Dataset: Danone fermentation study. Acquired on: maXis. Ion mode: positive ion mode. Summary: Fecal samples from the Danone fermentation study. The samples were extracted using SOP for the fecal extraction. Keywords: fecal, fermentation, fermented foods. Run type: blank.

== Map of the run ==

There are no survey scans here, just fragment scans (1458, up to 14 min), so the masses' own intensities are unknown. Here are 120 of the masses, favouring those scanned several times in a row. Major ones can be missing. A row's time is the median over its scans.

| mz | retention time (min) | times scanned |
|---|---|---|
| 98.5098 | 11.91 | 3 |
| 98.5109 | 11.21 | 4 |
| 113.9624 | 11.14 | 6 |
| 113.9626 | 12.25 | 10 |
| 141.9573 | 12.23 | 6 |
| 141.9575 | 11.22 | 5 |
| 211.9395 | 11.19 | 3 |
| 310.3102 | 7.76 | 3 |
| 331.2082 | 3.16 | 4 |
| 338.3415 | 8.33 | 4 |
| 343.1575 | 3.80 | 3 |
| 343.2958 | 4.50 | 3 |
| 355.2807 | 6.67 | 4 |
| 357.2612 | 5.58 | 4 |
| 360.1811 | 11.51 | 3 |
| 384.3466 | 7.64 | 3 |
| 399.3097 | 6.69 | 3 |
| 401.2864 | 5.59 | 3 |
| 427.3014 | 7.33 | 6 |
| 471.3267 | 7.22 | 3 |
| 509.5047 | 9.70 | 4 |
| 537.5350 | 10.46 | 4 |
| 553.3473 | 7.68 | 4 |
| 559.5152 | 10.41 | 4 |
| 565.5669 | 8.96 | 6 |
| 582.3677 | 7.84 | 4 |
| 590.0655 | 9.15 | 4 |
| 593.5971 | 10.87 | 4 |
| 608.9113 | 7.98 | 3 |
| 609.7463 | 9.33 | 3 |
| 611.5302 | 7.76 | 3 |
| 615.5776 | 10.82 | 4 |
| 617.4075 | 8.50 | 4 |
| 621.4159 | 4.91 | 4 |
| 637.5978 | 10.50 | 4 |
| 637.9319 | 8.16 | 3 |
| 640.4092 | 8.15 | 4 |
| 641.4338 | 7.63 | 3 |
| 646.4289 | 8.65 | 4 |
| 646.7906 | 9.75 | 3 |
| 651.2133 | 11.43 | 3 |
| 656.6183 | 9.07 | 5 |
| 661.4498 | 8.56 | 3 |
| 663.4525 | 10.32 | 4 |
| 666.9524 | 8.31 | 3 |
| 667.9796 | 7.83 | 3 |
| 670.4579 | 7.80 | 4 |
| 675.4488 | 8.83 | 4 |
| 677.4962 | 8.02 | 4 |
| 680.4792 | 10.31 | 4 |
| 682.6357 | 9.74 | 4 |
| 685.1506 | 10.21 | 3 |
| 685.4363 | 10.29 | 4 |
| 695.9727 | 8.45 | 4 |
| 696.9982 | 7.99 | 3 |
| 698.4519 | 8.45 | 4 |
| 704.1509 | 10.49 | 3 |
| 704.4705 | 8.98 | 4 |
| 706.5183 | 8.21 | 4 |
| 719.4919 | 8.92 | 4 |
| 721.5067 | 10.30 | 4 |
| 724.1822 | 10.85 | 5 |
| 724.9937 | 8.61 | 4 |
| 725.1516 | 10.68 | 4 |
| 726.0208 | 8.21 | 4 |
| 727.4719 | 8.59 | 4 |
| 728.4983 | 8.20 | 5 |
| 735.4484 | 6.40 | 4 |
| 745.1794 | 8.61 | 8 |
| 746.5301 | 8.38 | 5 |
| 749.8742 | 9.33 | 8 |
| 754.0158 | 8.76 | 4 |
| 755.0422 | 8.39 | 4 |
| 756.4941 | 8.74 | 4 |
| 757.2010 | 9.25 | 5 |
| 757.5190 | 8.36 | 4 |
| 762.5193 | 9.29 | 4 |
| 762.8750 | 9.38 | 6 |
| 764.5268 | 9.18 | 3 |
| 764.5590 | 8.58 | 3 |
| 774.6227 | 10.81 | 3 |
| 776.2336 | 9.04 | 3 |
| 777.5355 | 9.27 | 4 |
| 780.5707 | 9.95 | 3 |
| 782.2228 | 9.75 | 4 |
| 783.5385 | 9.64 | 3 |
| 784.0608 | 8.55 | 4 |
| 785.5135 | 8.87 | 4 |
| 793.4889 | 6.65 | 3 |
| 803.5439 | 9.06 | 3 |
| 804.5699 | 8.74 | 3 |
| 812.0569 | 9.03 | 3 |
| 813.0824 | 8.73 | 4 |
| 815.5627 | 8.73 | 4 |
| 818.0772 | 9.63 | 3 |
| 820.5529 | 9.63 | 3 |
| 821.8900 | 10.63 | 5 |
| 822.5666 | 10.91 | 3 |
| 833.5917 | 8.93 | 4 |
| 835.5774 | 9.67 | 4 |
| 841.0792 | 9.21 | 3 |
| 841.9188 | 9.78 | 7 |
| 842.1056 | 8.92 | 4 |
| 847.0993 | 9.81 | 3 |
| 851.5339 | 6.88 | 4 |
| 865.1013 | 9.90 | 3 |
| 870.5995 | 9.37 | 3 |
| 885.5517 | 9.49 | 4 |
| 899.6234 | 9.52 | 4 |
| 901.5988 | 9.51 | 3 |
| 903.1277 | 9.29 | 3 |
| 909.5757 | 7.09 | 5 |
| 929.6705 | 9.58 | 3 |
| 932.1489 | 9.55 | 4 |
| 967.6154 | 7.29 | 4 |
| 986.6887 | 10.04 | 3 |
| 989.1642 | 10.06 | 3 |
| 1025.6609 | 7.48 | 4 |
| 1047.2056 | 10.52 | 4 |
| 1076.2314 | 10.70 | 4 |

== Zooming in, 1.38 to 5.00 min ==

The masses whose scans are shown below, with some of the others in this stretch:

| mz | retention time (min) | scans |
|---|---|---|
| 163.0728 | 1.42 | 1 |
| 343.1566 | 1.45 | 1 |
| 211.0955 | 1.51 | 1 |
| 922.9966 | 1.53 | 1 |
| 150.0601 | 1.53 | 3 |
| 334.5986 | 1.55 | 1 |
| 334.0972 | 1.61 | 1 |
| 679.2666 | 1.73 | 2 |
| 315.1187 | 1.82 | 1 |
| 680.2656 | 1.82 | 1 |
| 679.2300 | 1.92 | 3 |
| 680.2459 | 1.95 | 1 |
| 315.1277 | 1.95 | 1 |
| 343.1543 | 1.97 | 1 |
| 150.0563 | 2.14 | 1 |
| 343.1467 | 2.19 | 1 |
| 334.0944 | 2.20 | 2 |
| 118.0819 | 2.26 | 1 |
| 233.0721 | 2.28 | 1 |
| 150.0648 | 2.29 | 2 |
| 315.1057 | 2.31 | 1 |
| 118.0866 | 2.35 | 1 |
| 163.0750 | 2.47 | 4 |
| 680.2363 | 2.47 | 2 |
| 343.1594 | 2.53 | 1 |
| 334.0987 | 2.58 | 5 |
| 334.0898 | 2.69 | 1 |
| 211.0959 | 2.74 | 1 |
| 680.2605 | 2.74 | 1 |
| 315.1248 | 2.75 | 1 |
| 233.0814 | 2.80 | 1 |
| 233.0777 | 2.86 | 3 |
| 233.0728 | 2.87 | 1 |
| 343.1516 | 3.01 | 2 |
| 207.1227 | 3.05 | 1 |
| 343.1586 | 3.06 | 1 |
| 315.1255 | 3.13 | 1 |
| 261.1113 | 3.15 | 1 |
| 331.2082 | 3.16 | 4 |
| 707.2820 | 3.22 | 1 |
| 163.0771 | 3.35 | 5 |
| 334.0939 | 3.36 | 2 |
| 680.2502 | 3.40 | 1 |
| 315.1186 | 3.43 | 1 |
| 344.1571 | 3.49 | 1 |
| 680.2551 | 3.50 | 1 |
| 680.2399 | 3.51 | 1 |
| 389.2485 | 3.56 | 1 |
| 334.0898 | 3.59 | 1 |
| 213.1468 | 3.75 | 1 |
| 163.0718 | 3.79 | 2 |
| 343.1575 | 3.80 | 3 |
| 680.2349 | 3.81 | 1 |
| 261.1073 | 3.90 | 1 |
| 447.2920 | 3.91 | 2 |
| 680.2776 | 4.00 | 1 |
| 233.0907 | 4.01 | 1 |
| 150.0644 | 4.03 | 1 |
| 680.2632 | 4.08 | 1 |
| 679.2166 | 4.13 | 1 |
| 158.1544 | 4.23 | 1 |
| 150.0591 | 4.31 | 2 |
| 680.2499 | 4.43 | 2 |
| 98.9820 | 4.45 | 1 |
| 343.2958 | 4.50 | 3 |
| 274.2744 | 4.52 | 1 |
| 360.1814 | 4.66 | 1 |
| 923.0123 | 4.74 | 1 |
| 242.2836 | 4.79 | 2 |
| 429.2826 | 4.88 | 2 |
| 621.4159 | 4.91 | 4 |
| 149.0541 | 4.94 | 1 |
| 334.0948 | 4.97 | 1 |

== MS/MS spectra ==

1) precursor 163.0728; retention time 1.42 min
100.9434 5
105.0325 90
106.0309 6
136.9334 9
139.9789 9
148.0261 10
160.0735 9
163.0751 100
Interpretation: No confident formula. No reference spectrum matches.

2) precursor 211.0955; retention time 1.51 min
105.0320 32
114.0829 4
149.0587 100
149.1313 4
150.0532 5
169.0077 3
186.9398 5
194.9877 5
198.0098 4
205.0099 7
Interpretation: Likely 2-(2-Hydroxyethoxy)ethyl benzoate, O=C(OCCOCCO)c1ccccc1 (C11H14O4, [M+H]+). Confidence 0.77. Likely class: Benzene and substituted derivatives. This scan alone may not settle the call.
Peak formulas, by exact mass:
  149.0587 C9H9O2+ (*CCOC(=O)c1ccccc1)
Ranked candidates for C11H14O4 [M+H]+:
  77% 2-(2-Hydroxyethoxy)ethyl benzoate, O=C(OCCOCCO)c1ccccc1
  23% something else

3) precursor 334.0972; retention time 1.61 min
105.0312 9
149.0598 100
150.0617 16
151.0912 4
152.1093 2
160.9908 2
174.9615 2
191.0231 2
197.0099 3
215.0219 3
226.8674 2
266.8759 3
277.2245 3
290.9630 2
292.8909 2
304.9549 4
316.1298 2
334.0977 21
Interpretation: No confident formula. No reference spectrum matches.

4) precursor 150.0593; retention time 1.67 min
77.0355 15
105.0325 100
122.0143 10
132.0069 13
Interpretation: Best ion formula, uncertain: C5H12NO2S+.

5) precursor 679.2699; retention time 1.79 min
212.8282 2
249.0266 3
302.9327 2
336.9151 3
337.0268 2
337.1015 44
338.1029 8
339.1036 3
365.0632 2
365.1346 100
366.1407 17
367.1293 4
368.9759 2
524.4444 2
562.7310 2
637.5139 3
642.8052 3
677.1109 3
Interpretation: Candidate ion formulas, none certain: C32H43N2O14+ 0.08. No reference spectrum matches.

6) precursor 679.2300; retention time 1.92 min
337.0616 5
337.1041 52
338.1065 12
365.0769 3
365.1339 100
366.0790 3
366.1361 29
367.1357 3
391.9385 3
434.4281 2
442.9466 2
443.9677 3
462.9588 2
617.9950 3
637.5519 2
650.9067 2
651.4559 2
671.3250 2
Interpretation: Candidate ion formulas, none certain: C26H39N4O17+ 0.15. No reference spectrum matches.

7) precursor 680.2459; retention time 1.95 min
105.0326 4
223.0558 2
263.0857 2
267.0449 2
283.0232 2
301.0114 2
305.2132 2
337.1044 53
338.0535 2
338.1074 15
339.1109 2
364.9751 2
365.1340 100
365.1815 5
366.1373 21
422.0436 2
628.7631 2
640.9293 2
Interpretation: Best ion formula, uncertain: C35H35N8O5S+. The selected precursor is its M+1 isotope peak. Confidence 0.53.

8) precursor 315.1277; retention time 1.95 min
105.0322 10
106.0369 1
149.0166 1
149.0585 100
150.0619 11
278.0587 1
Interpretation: Candidate ion formulas, none certain: C16H19N4OS+ 0.26. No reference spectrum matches.

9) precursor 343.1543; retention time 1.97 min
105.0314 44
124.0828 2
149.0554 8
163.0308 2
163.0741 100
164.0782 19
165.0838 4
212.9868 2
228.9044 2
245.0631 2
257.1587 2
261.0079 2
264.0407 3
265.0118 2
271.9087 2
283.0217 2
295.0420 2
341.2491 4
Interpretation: Ion formula C20H23O5+; adduct and structure open. This scan alone may not settle the call.

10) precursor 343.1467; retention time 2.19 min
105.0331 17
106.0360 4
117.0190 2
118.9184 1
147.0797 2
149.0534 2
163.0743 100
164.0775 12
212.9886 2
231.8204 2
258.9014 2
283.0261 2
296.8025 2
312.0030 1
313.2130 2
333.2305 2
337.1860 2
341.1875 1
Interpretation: Candidate ion formulas, none certain: C19H23N2O2S+ 0.23. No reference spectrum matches.

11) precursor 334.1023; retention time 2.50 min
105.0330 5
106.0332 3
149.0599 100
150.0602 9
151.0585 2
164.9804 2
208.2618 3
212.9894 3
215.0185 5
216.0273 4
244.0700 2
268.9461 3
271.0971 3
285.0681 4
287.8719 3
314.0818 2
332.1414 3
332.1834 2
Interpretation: Candidate ion formulas, none certain: C16H17FN3O2S+ 0.23. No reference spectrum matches.

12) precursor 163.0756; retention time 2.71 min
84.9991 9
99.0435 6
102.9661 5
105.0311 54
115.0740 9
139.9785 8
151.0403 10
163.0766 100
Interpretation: Best ion formula, uncertain: C10H11O2+.

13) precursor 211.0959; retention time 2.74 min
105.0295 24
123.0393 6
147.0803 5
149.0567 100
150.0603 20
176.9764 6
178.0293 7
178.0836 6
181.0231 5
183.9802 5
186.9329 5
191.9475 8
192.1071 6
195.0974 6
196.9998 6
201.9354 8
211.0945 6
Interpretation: Ion formula C11H15O4+; adduct and structure open. This scan alone may not settle the call. Much of the strong signal is not assigned to this ion.

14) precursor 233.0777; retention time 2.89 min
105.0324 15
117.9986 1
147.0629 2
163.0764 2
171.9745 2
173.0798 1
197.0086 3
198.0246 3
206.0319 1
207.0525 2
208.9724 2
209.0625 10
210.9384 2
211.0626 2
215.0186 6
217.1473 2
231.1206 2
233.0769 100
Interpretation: Ion formula C11H14NaO4+; adduct and structure open. This ion alone may not settle the call.

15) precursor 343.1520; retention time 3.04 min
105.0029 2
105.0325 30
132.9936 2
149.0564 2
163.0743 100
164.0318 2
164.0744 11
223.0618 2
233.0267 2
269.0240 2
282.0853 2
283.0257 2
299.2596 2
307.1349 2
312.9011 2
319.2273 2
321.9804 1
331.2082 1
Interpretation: Best ion formula, uncertain: C20H23O5+. This ion alone may not settle the call. Confidence 0.62.
Peak formulas, by exact mass:
  163.0743 C10H11O2+
  105.0325 C7H5O+

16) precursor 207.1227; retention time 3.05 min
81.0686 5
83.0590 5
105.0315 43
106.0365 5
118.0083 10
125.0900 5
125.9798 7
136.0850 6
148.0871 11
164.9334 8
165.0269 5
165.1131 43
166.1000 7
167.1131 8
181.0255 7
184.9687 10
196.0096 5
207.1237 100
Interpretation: C10H15N4O+; most likely C10H14N4O as [M+H]+. No structure assigned. This scan alone may not settle the call. Confidence 0.80.
Peak formulas, by exact mass:
  207.1237 C10H15N4O+ precursor
  165.1131 C8H13N4+
  148.0871 C8H10N3+
  105.0315 C5H3N3+•

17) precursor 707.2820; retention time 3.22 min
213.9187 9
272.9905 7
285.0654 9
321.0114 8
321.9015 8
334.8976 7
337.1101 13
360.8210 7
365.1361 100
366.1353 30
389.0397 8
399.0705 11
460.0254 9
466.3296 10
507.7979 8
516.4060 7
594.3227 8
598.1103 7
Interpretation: [2M+Na]+ of C20H22O5; a weak lead is Di(propylene glycol) dibenzoate, CC(COCC(C)OC(=O)c1ccccc1)OC(=O)c1ccccc1 or something close to it. This ion alone may not settle the call. Confidence 0.51.
Peak formulas, by exact mass:
  399.0705 C20H15O9+
  337.1101 C11H22NaO10+

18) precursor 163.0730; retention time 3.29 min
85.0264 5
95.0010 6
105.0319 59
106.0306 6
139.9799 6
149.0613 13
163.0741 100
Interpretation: Best ion formula, uncertain: C8H12NaO2+. This scan alone may not settle the call. Confidence 0.73.
Peak formulas, by exact mass:
  163.0741 C8H12NaO2+ precursor
  105.0319 C5H6NaO+
  85.0264 C2H6NaO2+

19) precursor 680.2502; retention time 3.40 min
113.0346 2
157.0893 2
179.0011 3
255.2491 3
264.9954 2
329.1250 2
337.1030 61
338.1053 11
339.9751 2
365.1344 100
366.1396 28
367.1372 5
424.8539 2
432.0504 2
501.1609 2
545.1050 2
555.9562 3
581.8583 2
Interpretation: Best ion formula, uncertain: C35H35N8O5S+. The selected precursor is its M+1 isotope peak. Confidence 0.64.

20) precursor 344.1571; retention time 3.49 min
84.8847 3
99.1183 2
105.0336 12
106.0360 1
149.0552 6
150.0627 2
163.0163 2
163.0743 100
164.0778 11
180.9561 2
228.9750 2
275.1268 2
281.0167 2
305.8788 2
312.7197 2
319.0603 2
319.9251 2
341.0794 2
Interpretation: Tentatively Di(propylene glycol) dibenzoate, CC(COCC(C)OC(=O)c1ccccc1)OC(=O)c1ccccc1 (C20H22O5, [M+H]+). Confidence 0.54. Likely class: Benzene and substituted derivatives. The selected precursor is its M+1 isotope peak.

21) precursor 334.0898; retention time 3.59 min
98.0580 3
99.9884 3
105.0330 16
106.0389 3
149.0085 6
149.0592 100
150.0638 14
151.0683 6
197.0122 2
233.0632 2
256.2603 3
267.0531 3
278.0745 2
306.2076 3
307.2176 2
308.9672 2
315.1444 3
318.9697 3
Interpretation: Candidate ion formulas, none certain: C14H17NNaO7+ 0.12. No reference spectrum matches.

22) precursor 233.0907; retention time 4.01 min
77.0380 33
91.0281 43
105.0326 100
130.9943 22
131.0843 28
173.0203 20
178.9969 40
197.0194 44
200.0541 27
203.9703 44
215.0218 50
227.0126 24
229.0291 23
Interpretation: Small ions: 91.0281 C5H3N2+, 77.0380 C6H5+. No confident formula. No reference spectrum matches.

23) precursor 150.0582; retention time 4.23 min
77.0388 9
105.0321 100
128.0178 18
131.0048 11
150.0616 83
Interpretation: Best ion formula, uncertain: C5H12NO2S+.

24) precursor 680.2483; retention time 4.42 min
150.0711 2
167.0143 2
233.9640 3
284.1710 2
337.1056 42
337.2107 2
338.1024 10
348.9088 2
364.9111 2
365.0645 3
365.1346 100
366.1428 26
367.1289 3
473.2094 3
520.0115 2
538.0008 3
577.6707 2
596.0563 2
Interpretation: Best ion formula, uncertain: C35H35N8O5S+. The selected precursor is its M+1 isotope peak. Confidence 0.61.

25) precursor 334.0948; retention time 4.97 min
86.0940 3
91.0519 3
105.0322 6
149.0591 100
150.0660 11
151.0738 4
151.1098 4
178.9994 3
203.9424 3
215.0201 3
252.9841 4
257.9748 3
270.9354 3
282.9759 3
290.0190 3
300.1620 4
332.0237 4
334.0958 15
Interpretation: Candidate ion formulas, none certain: C16H17ClN3O3+ 0.13. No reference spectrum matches.

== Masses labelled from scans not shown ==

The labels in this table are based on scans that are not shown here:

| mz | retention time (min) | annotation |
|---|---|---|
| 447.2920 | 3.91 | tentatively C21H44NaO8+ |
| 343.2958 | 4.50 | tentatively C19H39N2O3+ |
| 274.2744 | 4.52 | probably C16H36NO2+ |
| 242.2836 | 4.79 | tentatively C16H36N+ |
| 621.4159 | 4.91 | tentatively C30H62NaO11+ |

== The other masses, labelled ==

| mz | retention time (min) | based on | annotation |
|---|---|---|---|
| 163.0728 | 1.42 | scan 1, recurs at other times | unknown (perhaps background, or a peak's tail) |
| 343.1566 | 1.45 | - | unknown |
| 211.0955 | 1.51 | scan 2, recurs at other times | likely 2-(2-Hydroxyethoxy)ethyl benzoate, C11H14O4 [M+H]+, usually a lab contaminant (perhaps background, or a peak's tail) |
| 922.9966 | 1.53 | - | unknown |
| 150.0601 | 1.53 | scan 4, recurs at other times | tentatively C5H12NO2S+ (perhaps background, or a peak's tail) |
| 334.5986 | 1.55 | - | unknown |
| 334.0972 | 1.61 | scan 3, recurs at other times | unknown (perhaps background, or a peak's tail) |
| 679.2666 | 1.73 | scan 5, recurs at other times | unknown (perhaps background, or a peak's tail) |
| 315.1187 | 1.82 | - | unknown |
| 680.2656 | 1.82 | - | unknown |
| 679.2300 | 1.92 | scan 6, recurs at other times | unknown (perhaps background, or a peak's tail) |
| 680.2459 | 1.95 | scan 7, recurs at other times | perhaps an isotope peak of C35H35N8O5S+ (perhaps background, or a peak's tail) |
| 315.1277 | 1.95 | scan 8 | unknown |
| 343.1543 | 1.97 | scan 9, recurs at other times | probably C20H23O5+ (perhaps background, or a peak's tail) |
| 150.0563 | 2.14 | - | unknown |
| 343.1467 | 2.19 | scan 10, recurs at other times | unknown (perhaps background, or a peak's tail) |
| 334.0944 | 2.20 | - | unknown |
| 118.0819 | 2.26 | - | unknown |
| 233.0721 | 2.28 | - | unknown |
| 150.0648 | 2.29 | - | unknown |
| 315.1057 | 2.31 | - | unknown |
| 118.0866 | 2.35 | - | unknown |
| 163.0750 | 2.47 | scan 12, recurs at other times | tentatively C10H11O2+ (perhaps background, or a peak's tail) |
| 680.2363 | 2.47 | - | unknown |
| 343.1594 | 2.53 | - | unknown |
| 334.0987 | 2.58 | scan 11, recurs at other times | unknown (perhaps background, or a peak's tail) |
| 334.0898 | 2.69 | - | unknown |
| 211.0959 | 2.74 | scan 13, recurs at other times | probably C11H15O4+ (the spectrum may be mixed) (perhaps background, or a peak's tail) |
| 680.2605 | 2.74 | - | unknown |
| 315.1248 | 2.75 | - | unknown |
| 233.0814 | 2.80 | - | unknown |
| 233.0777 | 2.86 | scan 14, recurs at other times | probably C11H14NaO4+ (perhaps background, or a peak's tail) |
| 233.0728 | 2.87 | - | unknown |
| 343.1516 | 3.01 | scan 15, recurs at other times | tentatively C20H23O5+ (perhaps background, or a peak's tail) |
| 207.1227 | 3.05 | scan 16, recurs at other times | probably C10H14N4O [M+H]+ (perhaps background, or a peak's tail) |
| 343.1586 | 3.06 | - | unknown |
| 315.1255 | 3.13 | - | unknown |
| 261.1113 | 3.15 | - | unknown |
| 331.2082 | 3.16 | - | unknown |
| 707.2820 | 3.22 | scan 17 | tentatively Di(propylene glycol) dibenzoate or an isomer, C20H22O5 [2M+Na]+, usually a lab contaminant |
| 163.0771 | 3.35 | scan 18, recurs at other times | tentatively C8H12NaO2+ (perhaps background, or a peak's tail) |
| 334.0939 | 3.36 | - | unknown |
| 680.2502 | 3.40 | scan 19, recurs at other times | perhaps an isotope peak of C35H35N8O5S+ (perhaps background, or a peak's tail) |
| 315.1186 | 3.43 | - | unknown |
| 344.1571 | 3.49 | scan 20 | perhaps an isotope peak of C20H23O5+ |
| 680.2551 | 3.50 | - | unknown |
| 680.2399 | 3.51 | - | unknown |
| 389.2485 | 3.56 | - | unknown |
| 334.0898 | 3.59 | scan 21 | unknown |
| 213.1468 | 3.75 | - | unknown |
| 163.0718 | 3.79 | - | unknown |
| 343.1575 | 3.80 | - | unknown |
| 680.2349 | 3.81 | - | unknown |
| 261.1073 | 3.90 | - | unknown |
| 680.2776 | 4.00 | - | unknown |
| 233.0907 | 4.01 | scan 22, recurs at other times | unknown (perhaps background, or a peak's tail) |
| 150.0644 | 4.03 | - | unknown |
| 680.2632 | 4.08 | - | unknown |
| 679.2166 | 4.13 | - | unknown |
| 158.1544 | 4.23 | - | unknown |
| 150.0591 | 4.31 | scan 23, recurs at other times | tentatively C5H12NO2S+ (perhaps background, or a peak's tail) |
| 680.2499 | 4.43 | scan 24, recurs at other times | perhaps an isotope peak of C35H35N8O5S+ (perhaps background, or a peak's tail) |
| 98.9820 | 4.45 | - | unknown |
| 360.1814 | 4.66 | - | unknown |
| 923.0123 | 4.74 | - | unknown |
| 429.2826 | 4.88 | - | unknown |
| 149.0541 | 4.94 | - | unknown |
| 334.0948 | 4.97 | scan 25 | unknown |